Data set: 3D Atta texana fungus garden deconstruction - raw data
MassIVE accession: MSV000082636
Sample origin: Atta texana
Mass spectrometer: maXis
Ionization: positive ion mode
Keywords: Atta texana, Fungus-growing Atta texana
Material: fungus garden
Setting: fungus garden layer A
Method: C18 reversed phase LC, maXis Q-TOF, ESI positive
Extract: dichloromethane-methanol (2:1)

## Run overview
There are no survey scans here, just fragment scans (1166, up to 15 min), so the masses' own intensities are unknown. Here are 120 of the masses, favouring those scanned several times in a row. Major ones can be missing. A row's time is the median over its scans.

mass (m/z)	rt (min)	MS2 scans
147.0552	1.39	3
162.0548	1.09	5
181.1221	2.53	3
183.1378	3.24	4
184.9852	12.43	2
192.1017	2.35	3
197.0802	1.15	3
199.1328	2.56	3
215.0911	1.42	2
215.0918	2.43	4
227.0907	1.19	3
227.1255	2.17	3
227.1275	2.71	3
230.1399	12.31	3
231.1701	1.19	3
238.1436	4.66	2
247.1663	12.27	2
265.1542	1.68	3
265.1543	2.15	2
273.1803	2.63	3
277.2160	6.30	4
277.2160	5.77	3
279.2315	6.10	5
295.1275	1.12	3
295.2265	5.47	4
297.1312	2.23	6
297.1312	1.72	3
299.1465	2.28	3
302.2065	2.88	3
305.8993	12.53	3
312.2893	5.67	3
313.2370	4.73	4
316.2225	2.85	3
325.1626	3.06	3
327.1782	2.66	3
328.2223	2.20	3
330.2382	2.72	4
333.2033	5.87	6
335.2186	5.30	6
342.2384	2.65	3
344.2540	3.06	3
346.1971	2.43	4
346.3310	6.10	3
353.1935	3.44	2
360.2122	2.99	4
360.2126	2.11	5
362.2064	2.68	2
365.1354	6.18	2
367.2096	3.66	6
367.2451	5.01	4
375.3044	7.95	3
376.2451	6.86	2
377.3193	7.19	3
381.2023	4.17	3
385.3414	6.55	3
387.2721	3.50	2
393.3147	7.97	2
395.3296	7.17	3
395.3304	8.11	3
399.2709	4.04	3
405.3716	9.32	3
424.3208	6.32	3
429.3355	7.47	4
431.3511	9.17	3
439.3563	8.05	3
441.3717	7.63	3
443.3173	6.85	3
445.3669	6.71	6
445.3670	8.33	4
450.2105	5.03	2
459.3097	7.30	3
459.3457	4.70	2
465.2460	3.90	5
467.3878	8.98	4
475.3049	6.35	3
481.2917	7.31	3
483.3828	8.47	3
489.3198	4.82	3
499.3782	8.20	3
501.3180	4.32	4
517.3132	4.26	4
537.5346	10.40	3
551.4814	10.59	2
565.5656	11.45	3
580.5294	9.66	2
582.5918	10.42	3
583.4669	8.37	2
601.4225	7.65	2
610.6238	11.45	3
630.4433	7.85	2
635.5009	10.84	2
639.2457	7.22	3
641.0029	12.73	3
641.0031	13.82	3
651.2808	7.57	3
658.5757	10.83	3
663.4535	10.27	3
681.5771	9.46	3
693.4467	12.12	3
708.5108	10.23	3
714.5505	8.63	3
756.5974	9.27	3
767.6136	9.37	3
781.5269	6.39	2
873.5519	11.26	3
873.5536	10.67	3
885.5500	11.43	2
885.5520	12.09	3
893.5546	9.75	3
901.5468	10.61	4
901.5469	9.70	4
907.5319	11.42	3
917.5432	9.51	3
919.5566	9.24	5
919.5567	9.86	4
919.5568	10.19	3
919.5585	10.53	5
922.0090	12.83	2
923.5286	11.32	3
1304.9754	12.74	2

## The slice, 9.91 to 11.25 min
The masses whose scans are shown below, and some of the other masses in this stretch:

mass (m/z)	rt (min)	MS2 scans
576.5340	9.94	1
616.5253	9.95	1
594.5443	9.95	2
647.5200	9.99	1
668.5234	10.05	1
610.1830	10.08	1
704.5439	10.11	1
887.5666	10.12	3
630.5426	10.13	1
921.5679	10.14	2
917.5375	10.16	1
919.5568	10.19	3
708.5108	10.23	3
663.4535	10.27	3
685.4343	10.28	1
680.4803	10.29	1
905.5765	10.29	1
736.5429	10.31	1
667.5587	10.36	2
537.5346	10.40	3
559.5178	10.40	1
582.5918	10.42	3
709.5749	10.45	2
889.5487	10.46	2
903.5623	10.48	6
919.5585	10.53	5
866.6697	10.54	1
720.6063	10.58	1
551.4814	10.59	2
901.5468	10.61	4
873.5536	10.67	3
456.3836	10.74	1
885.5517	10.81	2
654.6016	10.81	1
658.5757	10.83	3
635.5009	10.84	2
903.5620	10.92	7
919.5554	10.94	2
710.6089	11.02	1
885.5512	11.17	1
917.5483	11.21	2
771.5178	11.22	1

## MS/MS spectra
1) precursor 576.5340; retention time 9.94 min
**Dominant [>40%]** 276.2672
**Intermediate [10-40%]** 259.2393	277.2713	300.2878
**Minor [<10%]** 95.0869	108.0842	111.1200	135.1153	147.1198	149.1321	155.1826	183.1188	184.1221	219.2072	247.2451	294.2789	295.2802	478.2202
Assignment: Probably Cer 37:3;O2, C37H69NO3, as [M+H]+. Confidence 0.75.
Fragment ions:
  m/z 149.1321 C11H17+
  m/z 276.2672 C19H34N+
  m/z 294.2789 C19H36NO+

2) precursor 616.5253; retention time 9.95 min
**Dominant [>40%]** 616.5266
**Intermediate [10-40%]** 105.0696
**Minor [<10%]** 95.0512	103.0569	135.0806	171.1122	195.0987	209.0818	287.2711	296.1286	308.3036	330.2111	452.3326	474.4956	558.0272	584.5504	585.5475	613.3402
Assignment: Best ion formula, uncertain: C37H71NNaO4+. Another ion of the same compound would help confirm this.

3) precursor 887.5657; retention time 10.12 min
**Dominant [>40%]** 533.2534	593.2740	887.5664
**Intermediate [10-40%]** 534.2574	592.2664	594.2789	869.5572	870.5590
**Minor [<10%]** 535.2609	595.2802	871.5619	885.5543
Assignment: C55H75N4O6+; most likely C55H74N4O6 as [M+H]+. No structure assigned. Confidence 0.98. Class: Tetrapyrroles and derivatives.
Fragment ions:
  m/z 533.2534 C33H33N4O3+
  m/z 592.2664 C37H38NO6+
  m/z 593.2740 C35H37N4O5+
  m/z 869.5572 C55H73N4O5+
  m/z 887.5664 C55H75N4O6+ (precursor)

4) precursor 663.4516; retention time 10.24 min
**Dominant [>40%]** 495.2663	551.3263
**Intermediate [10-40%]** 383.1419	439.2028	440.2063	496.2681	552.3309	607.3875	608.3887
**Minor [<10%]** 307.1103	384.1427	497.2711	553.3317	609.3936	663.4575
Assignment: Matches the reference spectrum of Tris(2,4-di-tert-butylphenyl)phosphate. Formula C42H63O4P, ion [M+H]+, structure CC(C)(C)c1cc(C(C)(C)C)ccc1OP(=O)(Oc1ccc(C(C)(C)C)cc1C(C)(C)C)Oc1ccc(C(C)(C)C)cc1C(C)(C)C.
Fragment ions:
  m/z 383.1419 C22H24O4P+
  m/z 439.2028 C26H32O4P+
  m/z 495.2663 C30H40O4P+
  m/z 551.3263 C34H48O4P+
  m/z 607.3875 C38H56O4P+
  m/z 663.4575 C42H64O4P+ (precursor)

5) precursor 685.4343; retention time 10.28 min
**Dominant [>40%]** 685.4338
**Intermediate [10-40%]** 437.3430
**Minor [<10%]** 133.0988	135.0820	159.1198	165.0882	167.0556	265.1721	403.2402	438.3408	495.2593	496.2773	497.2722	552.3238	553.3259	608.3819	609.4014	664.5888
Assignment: Appears at about the same time as scan 4, and the two masses fit one molecule, C42H63O4P, as [M+H]+ there and [M+Na]+ here. So this ion is probably C42H63NaO4P+.

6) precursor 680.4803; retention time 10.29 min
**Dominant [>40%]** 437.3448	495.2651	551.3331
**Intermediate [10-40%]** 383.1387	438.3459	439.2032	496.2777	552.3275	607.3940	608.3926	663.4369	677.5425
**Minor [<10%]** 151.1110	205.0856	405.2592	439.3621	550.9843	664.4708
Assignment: Elutes with scan 4, and together they fit one molecule, C42H63O4P, as [M+H]+ there and [M+NH4]+ here. So this ion is probably C42H67NO4P+.

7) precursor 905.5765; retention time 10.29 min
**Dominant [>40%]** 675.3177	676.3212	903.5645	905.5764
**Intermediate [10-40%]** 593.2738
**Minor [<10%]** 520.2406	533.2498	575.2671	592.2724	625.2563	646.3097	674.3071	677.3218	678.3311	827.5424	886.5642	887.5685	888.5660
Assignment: Best ion formula, uncertain: C55H77N4O7+. Another ion of the same compound would help confirm this. Confidence 0.75.
Fragment ions:
  m/z 593.2738 C35H37N4O5+
  m/z 675.3177 C42H45NO7+•
  m/z 887.5685 C55H75N4O6+
  m/z 905.5764 C55H77N4O7+ (precursor)

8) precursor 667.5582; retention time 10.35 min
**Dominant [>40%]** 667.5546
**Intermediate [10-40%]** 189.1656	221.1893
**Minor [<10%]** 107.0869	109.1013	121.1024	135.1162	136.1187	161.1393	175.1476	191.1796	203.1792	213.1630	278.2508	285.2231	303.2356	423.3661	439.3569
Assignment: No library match. Formula: undetermined. Small ions: 161.1393 C6H17N4O+, 135.1162 C10H15+, 109.1013 C8H13+.

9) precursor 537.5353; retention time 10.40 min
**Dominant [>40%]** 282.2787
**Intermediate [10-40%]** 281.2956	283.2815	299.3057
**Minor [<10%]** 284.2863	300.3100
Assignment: [M+H]+ of C34H68N2O2; a weak lead is N-[2-(hexadecanoylamino)ethyl]hexadecanamide, CCCCCCCCCCCCCCCC(=O)NCCNC(=O)CCCCCCCCCCCCCCC or something close to it. Confidence 0.68. Class: Fatty Acyls.
Fragment ions:
  m/z 281.2956 C18H37N2+
  m/z 282.2787 C18H36NO+
  m/z 299.3057 C18H39N2O+

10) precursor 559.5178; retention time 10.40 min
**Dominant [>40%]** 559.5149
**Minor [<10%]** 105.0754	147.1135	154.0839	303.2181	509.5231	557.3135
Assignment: Comes out with scan 9, and together they fit one molecule, C34H68N2O2, as [M+H]+ there and [M+Na]+ here. That would make the ion C34H68N2NaO2+.

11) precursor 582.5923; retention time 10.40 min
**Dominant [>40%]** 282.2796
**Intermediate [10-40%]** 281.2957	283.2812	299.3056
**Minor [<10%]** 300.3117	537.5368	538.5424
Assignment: [M+NH4]+ of C36H72N2O2; probably N-[2-(hexadecanoylamino)ethyl]octadecanamide, CCCCCCCCCCCCCCCCCC(=O)NCCNC(=O)CCCCCCCCCCCCCCC or a near isomer. Confidence 0.71.
Fragment ions:
  m/z 281.2957 C18H37N2+
  m/z 282.2796 C18H36NO+
  m/z 299.3056 C18H39N2O+
  m/z 537.5368 C34H69N2O2+

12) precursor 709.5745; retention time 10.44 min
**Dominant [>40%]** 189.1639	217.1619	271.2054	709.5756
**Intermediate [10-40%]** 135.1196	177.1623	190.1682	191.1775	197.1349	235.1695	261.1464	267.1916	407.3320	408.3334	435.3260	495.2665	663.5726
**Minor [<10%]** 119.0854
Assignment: Best ion formula, uncertain: C46H77O5+. This scan alone may not settle the call.

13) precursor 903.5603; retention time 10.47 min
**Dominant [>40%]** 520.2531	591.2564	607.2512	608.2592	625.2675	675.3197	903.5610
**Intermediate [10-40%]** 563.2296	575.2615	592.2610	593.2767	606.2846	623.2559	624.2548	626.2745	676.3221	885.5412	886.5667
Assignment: C55H75N4O7+; most likely C55H74N4O7 as [M+H]+. No structure assigned. This scan alone may not settle the call. Confidence 0.77.
Fragment ions:
  m/z 563.2296 C33H31N4O5+
  m/z 575.2615 C32H37N3O7+•
  m/z 593.2767 C35H37N4O5+
  m/z 606.2846 C38H40NO6+
  m/z 624.2548 C35H36N4O7+•
  m/z 625.2675 C35H37N4O7+
  m/z 626.2745 C35H38N4O7+•
  m/z 675.3197 C40H43N4O6+
  m/z 676.3221 C40H44N4O6+•
  m/z 903.5610 C55H75N4O7+ (precursor)

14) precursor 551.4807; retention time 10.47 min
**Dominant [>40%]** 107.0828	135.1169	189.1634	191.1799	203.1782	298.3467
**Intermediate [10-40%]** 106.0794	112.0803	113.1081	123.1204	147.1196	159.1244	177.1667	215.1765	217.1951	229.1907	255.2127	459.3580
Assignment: Best ion formula, uncertain: C38H63O2+.

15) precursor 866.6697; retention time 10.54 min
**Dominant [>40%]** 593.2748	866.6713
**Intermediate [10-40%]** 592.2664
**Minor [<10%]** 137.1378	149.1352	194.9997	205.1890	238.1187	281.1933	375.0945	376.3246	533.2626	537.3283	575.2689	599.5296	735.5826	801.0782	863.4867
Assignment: Ion formula C48H93NNaO10+; adduct and structure open. Another ion of the same compound would help confirm this. Some main peaks are unassigned, so the spectrum may be mixed.

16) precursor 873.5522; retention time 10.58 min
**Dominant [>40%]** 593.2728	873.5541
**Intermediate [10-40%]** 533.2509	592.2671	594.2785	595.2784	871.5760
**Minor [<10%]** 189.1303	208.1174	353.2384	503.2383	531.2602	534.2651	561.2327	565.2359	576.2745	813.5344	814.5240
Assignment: Likely siloxane background ion. This scan alone may not settle the call. Confidence 0.93.

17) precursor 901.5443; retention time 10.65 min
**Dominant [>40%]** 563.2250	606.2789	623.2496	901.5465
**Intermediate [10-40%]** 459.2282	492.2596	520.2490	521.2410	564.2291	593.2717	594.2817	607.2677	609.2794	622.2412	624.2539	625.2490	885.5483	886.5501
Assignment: Best ion formula, uncertain: C55H73N4O7+. Confidence 0.58.
Fragment ions:
  m/z 459.2282 C28H31N2O4+
  m/z 520.2490 C34H34NO4+
  m/z 594.2817 C37H40NO6+
  m/z 607.2677 C38H39O7+
  m/z 622.2412 C35H34N4O7+•
  m/z 623.2496 C35H35N4O7+
  m/z 901.5465 C55H73N4O7+ (precursor)
Chance of each structure for C55H72N4O7 [M+H]+:
  C=Cc1c(C)c2cc3nc(c4c5[nH]c(cc6nc(cc1[nH]2)C(C=O)=C6CC)c(C)c5C(=O)C4(O)C(=O)OC)C(CCC(=O)OCC=C(C)CCCC(C)CCCC(C)CCCC(C)C)C3C (0.20)
  something else (0.80)

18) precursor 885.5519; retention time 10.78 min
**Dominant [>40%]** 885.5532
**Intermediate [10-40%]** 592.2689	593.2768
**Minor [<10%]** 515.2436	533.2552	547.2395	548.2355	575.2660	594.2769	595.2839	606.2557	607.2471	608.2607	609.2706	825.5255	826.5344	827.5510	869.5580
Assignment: Best ion formula, uncertain: C55H73N4O6+. This scan alone may not settle the call. Confidence 0.82.
Fragment ions:
  m/z 533.2552 C33H33N4O3+
  m/z 575.2660 C35H35N4O4+
  m/z 592.2689 C37H38NO6+
  m/z 593.2768 C35H37N4O5+
  m/z 594.2769 C41H38O4+•
  m/z 608.2607 C35H36N4O6+•
  m/z 609.2706 C35H37N4O6+
  m/z 826.5344 C53H70N4O4+•
  m/z 885.5532 C55H73N4O6+ (precursor)

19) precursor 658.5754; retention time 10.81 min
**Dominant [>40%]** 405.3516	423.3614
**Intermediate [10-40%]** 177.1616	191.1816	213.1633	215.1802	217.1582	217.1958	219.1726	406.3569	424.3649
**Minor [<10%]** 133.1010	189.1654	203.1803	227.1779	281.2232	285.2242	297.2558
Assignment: Best ion formula, uncertain: C42H76NO4+. This scan alone may not settle the call. Some main peaks are unassigned, so the spectrum may be mixed.

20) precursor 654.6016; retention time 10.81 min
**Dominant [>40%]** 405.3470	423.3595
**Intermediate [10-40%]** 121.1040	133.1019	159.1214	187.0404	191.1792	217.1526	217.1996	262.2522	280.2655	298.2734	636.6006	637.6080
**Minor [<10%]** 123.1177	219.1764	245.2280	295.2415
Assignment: Best ion formula, uncertain: C40H80NO5+.

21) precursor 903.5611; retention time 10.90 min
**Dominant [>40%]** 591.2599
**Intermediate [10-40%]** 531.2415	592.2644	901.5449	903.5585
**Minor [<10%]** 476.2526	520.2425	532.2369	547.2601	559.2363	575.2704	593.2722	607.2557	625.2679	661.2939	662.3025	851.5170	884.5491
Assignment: C55H75N4O7+; most likely C55H74N4O7 as [M+H]+. No structure assigned. This scan alone may not settle the call. Confidence 0.77.
Fragment ions:
  m/z 476.2526 C28H34N3O4+
  m/z 520.2425 C29H34N3O6+
  m/z 531.2415 C35H33NO4+•
  m/z 547.2601 C35H35N2O4+
  m/z 559.2363 C34H31N4O4+
  m/z 591.2599 C35H35N4O5+
  m/z 593.2722 C35H37N4O5+
  m/z 607.2557 C35H35N4O6+
  m/z 625.2679 C35H37N4O7+
  m/z 903.5585 C55H75N4O7+ (precursor)

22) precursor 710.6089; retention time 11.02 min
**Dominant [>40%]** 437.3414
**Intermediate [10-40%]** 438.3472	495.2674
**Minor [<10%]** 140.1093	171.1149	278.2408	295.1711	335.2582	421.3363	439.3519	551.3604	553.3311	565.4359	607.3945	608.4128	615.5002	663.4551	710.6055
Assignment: Best ion formula, uncertain: C46H80NO4+. Another ion of the same compound would help confirm this. Confidence 0.53.
Fragment ions:
  m/z 437.3414 C30H45O2+
  m/z 710.6055 C46H80NO4+ (precursor)

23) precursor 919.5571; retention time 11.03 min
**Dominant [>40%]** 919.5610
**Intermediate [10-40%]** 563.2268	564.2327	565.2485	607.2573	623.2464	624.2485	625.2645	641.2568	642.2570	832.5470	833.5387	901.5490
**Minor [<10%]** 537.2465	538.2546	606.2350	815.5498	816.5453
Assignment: C55H75N4O8+; most likely C55H74N4O8 as [M+H]+. No structure assigned. This scan alone may not settle the call. Confidence 0.74.
Fragment ions:
  m/z 538.2546 C29H36N3O7+
  m/z 563.2268 C33H31N4O5+
  m/z 564.2327 C30H34N3O8+
  m/z 606.2350 C36H34N2O7+•
  m/z 607.2573 C35H35N4O6+
  m/z 623.2464 C35H35N4O7+
  m/z 624.2485 C36H36N2O8+•
  m/z 625.2645 C35H37N4O7+
  m/z 641.2568 C35H37N4O8+
  m/z 815.5498 C52H71N4O4+
  m/z 816.5453 C53H72N2O5+•
  m/z 901.5490 C55H73N4O7+
  m/z 919.5610 C55H75N4O8+ (precursor)
Chance of each structure for C55H74N4O8 [M+H]+:
  C=CC1=C(C)C2=NC1=CC1=NC(=C(CC)C1=CO)C=C1N=C(C(C(=O)O)=C1C)C(C(O)(O)C(C)=O)=C1NC(=C2)C(C)C1CCC(=O)OCC=C(C)CCCC(C)CCCC(C)CCCC(C)C (0.22)
  CCc1c(C=O)c2cc3[nH]c(cc4nc(c5c6nc(cc1[nH]2)C(C)=C6C(=O)C5C(=O)OC)C(CCC(=O)OCC=C(C)CCCC(C)CCCC(C)CCCC(C)C)C4C)c(C)c3C(O)CO (in silico) (0.03)
  something else (0.75)

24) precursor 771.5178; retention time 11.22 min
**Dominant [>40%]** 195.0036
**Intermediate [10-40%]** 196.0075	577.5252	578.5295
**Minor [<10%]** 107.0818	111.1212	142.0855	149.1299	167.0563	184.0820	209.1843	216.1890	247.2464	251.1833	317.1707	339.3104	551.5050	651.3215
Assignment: Best ion formula, uncertain: C40H77NaO10P+. This scan alone may not settle the call. Confidence 0.62.
Fragment ions:
  m/z 195.0036 C3H9NaO6P+
  m/z 551.5050 C35H67O4+

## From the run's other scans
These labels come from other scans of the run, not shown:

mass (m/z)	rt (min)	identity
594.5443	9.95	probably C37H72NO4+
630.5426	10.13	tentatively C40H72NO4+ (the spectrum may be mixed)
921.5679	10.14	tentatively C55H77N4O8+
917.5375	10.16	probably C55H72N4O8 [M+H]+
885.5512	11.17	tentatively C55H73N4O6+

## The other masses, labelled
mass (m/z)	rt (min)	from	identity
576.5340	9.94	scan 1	likely Cer 37:3;O2, C37H69NO3 [M+H]+
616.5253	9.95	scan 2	tentatively C37H71NNaO4+
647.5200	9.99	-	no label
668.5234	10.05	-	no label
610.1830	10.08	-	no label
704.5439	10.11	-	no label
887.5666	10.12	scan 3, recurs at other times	probably C55H74N4O6 [M+H]+ (perhaps background, or a peak's tail)
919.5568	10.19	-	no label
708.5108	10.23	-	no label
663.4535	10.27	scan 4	putatively Tris(2,4-di-tert-butylphenyl)phosphate, C42H63O4P [M+H]+, usually a lab contaminant
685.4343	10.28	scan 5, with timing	probably [M+Na]+ of the molecule that gives 663.4535 (putatively Tris(2,4-di-tert-butylphenyl)phosphate), usually a lab contaminant
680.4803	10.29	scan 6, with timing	probably [M+NH4]+ of the molecule that gives 663.4535 (putatively Tris(2,4-di-tert-butylphenyl)phosphate), usually a lab contaminant
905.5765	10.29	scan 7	tentatively C55H77N4O7+
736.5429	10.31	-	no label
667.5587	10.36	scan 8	no label
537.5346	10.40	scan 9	tentatively N-[2-(hexadecanoylamino)ethyl]hexadecanamide or an isomer, C34H68N2O2 [M+H]+, usually a lab contaminant
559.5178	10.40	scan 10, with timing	probably [M+Na]+ of the molecule that gives 537.5346 (tentatively N-[2-(hexadecanoylamino)ethyl]hexadecanamide or an isomer), usually a lab contaminant
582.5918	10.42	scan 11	likely N-[2-(hexadecanoylamino)ethyl]octadecanamide or an isomer, C36H72N2O2 [M+NH4]+, usually a lab contaminant
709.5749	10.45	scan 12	tentatively C46H77O5+
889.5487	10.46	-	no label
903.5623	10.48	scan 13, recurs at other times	probably C55H74N4O7 [M+H]+ (perhaps background, or a peak's tail)
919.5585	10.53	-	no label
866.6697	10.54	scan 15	probably C48H93NNaO10+ (the spectrum may be mixed)
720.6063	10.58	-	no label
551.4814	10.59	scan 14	tentatively C38H63O2+
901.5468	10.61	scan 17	tentatively C55H73N4O7+
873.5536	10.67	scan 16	probably a siloxane background ion
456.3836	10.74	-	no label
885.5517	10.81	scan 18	tentatively C55H73N4O6+
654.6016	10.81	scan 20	tentatively C40H80NO5+
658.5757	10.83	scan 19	tentatively C42H76NO4+ (the spectrum may be mixed)
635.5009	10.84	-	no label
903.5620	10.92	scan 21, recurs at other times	probably C55H74N4O7 [M+H]+ (perhaps background, or a peak's tail)
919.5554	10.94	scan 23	probably C55H74N4O8 [M+H]+
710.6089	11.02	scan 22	tentatively C46H80NO4+
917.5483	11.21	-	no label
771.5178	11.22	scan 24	tentatively C40H77NaO10P+

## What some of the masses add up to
- At 10.27 min, 3 masses probably come from one molecule, putatively Tris(2,4-di-tert-butylphenyl)phosphate (C42H63O4P), usually a lab contaminant: 663.4535 [M+H]+, 685.4343 [M+Na]+ and 680.4803 [M+NH4]+.
- At 10.40 min, 2 masses probably come from one molecule, tentatively N-[2-(hexadecanoylamino)ethyl]hexadecanamide or an isomer (C34H68N2O2), usually a lab contaminant: 537.5346 [M+H]+ and 559.5178 [M+Na]+.